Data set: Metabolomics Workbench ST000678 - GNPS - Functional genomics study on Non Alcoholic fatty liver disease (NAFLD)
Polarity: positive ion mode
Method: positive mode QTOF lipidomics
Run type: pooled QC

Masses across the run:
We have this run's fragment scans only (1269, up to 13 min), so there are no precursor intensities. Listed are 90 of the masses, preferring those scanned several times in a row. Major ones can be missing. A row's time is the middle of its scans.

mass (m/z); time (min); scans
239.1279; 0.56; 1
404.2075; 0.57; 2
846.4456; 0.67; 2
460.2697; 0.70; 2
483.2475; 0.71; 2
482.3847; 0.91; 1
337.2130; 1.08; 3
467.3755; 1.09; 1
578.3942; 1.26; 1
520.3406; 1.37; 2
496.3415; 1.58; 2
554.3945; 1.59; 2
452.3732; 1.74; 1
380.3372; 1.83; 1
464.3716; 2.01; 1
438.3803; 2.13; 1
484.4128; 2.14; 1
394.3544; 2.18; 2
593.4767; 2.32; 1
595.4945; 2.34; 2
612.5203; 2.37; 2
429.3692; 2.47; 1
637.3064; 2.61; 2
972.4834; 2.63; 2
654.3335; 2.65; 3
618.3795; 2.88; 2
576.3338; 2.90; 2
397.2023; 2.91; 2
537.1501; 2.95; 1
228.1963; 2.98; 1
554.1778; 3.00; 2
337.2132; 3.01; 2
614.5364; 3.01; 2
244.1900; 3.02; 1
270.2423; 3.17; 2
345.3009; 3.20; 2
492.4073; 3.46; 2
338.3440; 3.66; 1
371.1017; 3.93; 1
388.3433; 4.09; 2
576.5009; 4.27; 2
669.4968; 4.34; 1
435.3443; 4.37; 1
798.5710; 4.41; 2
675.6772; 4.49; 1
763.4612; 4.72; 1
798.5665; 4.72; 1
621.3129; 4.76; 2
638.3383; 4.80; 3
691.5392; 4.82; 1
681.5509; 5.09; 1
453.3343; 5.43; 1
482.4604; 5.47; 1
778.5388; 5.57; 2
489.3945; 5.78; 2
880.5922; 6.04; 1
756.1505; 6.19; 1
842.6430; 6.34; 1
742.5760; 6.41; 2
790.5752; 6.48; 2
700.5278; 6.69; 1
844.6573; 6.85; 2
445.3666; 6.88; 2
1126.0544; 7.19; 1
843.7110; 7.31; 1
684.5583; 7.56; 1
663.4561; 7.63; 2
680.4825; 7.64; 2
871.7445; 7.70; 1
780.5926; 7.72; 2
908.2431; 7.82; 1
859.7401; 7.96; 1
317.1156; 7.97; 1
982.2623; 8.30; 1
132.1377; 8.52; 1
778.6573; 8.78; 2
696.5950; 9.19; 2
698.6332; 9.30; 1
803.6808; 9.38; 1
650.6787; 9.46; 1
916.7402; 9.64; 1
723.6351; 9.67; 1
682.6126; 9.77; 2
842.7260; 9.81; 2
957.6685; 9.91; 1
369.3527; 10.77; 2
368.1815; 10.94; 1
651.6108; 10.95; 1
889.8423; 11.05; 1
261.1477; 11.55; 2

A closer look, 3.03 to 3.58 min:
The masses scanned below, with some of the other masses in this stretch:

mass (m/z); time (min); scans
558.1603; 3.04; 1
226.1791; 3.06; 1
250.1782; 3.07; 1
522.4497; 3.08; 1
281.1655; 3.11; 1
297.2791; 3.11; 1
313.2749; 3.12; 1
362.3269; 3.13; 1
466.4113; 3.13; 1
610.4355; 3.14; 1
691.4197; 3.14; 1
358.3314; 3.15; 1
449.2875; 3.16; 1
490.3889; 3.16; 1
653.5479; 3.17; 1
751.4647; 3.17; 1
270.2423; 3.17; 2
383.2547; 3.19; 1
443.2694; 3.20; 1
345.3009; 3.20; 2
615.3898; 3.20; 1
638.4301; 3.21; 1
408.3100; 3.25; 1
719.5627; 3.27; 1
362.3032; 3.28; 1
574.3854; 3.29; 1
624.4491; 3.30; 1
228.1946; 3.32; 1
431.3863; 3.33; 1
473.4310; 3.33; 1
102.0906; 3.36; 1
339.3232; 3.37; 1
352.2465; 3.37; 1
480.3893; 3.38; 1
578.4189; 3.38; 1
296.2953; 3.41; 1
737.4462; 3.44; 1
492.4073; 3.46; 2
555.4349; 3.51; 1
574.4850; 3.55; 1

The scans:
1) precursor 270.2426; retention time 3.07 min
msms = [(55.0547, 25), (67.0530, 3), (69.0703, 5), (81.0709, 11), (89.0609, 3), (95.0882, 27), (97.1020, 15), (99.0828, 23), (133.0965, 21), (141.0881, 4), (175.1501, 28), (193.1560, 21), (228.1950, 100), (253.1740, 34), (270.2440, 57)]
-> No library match. Formula: undetermined. Neutral losses: C3H6 to 228.1950. Small ions: 97.1020 C7H13+, 81.0709 C6H9+, 69.0703 C5H9+, 55.0547 C4H7+.

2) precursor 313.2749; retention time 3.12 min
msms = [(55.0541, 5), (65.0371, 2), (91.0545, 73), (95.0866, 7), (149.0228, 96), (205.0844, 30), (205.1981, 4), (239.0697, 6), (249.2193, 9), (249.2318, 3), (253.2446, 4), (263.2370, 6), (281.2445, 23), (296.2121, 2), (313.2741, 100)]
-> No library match. Formula: undetermined. Small ions: 91.0545 C7H7+, 55.0541 C4H7+. Commonly read as 91.0545 (benzyl or tropylium), though other structures fit.

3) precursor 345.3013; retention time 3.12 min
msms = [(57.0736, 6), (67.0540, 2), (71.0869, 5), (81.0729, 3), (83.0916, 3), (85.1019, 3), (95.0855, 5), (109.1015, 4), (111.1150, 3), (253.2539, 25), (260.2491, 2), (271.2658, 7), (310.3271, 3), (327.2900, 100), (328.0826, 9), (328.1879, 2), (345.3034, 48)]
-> A weak lead: MG 17:0, C20H40O4, [M+H]+.
Fragment ions: m/z 345.3034 precursor | m/z 327.2900 C20H39O3+ loss of H2O | m/z 253.2539 C17H33O+ loss of C3H8O3 | m/z 109.1015 C8H13+ | m/z 95.0855 C7H11+

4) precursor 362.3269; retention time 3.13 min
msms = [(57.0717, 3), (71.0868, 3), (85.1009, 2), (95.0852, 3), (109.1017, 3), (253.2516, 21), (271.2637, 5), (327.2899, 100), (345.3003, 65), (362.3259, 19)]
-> Appears at about the same time as scan 3, and the two masses fit one molecule, C20H40O4, as [M+H]+ there and [M+NH4]+ here. Probably MG 17:0, C20H40O4, as [M+NH4]+.
Fragment ions: m/z 362.3259 precursor | m/z 345.3003 C20H41O4+ loss of NH3 | m/z 327.2899 C20H39O3+ loss of H2O + NH3 | m/z 271.2637 C17H35O2+ loss of C3H9NO2 | m/z 253.2516 C17H33O+

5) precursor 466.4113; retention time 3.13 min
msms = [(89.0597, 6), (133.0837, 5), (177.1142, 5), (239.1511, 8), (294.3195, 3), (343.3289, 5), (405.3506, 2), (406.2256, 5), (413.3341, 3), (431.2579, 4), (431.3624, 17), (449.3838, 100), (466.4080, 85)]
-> [M+NH4]+ of C25H52O6; a weak lead is CCCCCCCCCCCCCCCOCCOCCOCCOCCOCCO or something close to it. Class: Organooxygen compounds.
Fragment ions: m/z 466.4080 precursor | m/z 449.3838 C25H53O6+ loss of NH3

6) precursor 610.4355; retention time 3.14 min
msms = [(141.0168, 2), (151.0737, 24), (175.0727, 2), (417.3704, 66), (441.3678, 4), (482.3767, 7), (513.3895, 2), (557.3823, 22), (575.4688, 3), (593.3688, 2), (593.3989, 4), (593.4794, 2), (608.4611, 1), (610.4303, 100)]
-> Ion C34H60NO8+, likely [M+NH4]+ of C34H56O8; structure open. Class: Prenol lipids.
Candidates for C34H56O8 [M+NH4]+, with the chance of each: Cc1c(OC2OC(C(=O)O)C(O)C(O)C2O)cc2c(c1C)OC(C)(CCCC(C)CCCC(C)CCCC(C)C)CC2 (in silico): 19% | none of these: 81%
Fragment ions: m/z 610.4303 precursor | m/z 557.3823 C34H53O6+ loss of 2 H2O + NH3 | m/z 482.3767 C32H50O3+• | m/z 417.3704 C28H49O2+

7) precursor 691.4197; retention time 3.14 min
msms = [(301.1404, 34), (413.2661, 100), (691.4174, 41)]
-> Best ion formula, uncertain: C40H60NaO8+.
Fragment ions: m/z 691.4174 precursor | m/z 301.1404 C16H22NaO4+

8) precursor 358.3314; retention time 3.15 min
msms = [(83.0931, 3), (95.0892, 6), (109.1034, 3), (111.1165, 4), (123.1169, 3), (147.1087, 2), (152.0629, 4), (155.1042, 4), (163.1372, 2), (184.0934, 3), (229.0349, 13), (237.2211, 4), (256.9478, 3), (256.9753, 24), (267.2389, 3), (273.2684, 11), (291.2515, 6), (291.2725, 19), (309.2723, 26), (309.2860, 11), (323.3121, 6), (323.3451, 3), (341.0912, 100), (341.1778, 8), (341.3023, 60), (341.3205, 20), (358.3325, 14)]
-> Best ion formula, uncertain: C21H44NO3+. Much of the strong signal is not assigned to this ion.

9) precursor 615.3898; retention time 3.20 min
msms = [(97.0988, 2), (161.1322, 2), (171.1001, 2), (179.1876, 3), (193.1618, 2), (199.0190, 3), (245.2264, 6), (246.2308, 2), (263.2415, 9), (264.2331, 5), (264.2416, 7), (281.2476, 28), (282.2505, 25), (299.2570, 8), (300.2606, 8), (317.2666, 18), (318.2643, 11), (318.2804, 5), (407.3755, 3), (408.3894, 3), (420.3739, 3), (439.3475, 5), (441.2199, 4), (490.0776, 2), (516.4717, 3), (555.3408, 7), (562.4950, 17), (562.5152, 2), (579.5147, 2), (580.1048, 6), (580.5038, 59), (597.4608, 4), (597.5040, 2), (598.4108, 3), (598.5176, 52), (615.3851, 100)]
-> Appears at about the same time as scan 6, and the two masses fit one molecule, C34H56O8, as [M+NH4]+ there and [M+Na]+ here. The ion is then C34H56NaO8+.

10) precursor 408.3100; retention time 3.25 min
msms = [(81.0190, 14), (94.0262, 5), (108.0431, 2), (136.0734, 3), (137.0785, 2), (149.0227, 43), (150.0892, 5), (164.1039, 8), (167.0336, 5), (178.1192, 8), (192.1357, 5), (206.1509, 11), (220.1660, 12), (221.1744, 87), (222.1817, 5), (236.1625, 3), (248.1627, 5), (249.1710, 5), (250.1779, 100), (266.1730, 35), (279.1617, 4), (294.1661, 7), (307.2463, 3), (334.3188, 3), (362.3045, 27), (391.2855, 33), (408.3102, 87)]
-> Best ion formula, uncertain: C24H42NO4+. This scan alone may not settle the call.
Fragment ions: m/z 408.3102 precursor | m/z 391.2855 C24H39O4+ loss of NH3 | m/z 362.3045 C23H40NO2+ loss of CH2O2 | m/z 266.1730 C15H24NO3+ | m/z 248.1627 C15H22NO2+ | m/z 221.1744 C11H25O4+ | m/z 167.0336 C8H7O4+ | m/z 149.0227 C8H5O3+

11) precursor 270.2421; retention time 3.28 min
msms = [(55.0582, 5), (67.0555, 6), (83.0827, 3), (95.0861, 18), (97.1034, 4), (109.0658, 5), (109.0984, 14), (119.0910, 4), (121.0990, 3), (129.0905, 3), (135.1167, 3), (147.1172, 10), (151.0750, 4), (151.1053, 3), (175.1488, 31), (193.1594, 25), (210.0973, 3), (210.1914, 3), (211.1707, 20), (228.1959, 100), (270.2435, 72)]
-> Ion formula C16H32NO2+; adduct and structure open.
Fragment ions: m/z 270.2435 precursor | m/z 228.1959 C13H26NO2+ loss of C3H6 | m/z 193.1594 C13H21O+ | m/z 175.1488 C13H19+ | m/z 147.1172 C11H15+ | m/z 95.0861 C7H11+

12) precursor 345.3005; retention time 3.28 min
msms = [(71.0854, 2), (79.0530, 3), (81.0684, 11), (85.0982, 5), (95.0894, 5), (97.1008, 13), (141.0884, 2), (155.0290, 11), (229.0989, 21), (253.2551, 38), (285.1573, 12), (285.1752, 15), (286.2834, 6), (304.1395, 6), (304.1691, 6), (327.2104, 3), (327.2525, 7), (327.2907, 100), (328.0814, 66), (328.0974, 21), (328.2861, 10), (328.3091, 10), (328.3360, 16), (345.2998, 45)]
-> Elutes with scan 4, and the two masses fit one molecule, C20H40O4, as [M+NH4]+ there and [M+H]+ here. A weak lead: MG 17:0, C20H40O4, [M+H]+.

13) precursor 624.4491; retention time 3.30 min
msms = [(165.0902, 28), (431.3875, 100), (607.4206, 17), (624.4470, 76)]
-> Ion C35H62NO8+, likely [M+NH4]+ of C35H58O8; structure open. Class: Prenol lipids.
Candidates for C35H58O8 [M+NH4]+, with the chance of each: Cc1c(C)c2c(c(C)c1OC1OC(C(=O)O)C(O)C(O)C1O)CCC(C)(CCCC(C)CCCC(C)CCCC(C)C)O2 (in silico): 23% | none of these: 77%
Fragment ions: m/z 624.4470 precursor | m/z 607.4206 C35H59O8+ loss of NH3 | m/z 431.3875 C29H51O2+ | m/z 165.0902 C10H13O2+

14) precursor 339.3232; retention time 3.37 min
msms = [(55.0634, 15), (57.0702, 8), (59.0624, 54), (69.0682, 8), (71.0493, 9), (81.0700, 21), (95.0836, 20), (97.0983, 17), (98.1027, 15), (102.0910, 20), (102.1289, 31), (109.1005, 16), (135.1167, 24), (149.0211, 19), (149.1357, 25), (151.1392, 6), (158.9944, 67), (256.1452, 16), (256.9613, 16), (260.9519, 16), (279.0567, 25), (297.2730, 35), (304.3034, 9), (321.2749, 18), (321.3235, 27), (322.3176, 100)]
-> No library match. Formula: undetermined. Small ions: 135.1167 C10H15+, 109.1005 C8H13+, 81.0700 C6H9+, 57.0702 C4H9+.

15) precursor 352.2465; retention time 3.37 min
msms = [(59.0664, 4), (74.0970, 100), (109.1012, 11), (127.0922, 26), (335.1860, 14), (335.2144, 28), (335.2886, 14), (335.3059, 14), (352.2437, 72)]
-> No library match. Formula: undetermined. Small ions: 109.1012 C8H13+, 74.0970 C4H12N+.

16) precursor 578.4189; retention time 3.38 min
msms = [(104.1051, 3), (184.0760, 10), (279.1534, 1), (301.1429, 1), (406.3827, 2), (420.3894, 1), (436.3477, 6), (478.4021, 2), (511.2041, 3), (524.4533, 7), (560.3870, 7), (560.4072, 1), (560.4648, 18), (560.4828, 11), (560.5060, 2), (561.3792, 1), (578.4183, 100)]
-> Best ion formula, uncertain: C30H61NO7P+.

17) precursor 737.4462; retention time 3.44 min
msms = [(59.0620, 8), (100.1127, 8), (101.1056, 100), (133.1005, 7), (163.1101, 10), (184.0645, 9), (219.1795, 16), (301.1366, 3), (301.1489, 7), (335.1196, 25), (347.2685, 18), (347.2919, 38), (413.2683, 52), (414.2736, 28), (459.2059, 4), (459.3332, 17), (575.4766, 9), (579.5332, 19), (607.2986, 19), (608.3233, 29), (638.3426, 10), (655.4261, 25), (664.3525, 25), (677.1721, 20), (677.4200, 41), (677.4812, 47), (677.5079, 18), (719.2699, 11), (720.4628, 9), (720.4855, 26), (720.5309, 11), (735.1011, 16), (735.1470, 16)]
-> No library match. Formula: undetermined. Neutral losses: C2H4O2 to 677.4200. Small ions: 133.1005 C10H13+, 100.1127 C6H14N+.

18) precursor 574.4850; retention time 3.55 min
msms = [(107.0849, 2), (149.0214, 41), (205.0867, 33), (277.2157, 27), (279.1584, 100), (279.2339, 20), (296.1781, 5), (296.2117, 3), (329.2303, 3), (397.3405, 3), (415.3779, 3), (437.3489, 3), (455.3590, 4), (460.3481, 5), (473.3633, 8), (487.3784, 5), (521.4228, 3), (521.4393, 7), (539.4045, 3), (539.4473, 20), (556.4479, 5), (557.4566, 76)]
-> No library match. Formula: undetermined. Neutral losses: NH3 to 557.4566, H2O + NH3 to 539.4473.

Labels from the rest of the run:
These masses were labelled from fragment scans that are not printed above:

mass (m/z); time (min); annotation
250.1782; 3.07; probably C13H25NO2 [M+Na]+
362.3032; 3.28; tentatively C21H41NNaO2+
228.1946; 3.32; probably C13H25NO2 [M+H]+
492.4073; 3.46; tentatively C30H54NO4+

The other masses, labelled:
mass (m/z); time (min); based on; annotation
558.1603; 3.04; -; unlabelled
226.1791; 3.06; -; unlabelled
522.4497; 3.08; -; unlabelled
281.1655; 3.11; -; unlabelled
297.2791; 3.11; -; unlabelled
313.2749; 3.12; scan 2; unlabelled
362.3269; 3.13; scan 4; likely MG 17:0, C20H40O4 [M+NH4]+
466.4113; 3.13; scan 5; tentatively CCCCCCCCCCCCCCCOCCOCCOCCOCCOCCO or an isomer, C25H52O6 [M+NH4]+, usually a lab contaminant
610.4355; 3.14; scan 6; probably C34H56O8 [M+NH4]+
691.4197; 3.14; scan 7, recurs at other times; tentatively C40H60NaO8+ (perhaps background, or a peak's tail)
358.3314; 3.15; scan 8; tentatively C21H44NO3+ (the spectrum may be mixed)
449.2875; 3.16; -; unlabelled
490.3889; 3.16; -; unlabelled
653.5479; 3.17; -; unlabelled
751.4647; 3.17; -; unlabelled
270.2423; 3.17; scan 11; C16H32NO2+
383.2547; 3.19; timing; probably [M+K]+ of the molecule that gives 362.3269 (likely MG 17:0)
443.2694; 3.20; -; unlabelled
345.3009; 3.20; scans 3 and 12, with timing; probably [M+H]+ of the molecule that gives 362.3269 (likely MG 17:0)
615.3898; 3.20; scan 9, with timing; probably [M+Na]+ of the molecule that gives 610.4355 (C34H56O8)
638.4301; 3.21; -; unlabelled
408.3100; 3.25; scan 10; tentatively C24H42NO4+
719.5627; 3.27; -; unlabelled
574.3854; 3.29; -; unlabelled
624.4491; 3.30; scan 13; probably C35H58O8 [M+NH4]+
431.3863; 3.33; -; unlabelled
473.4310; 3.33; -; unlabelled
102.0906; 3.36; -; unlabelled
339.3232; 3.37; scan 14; unlabelled
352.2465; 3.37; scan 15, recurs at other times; unlabelled (perhaps background, or a peak's tail)
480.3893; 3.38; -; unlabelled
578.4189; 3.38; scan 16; tentatively C30H61NO7P+
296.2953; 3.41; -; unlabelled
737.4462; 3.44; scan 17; unlabelled
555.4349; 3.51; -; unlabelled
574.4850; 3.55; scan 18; unlabelled

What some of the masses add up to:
- At 3.13 min, 3 masses probably come from one molecule, likely MG 17:0 (C20H40O4): 362.3269 [M+NH4]+, 345.3009 [M+H]+ and 383.2547 [M+K]+.
- At 3.14 min, 2 masses probably come from one molecule, C34H56O8: 610.4355 [M+NH4]+ and 615.3898 [M+Na]+.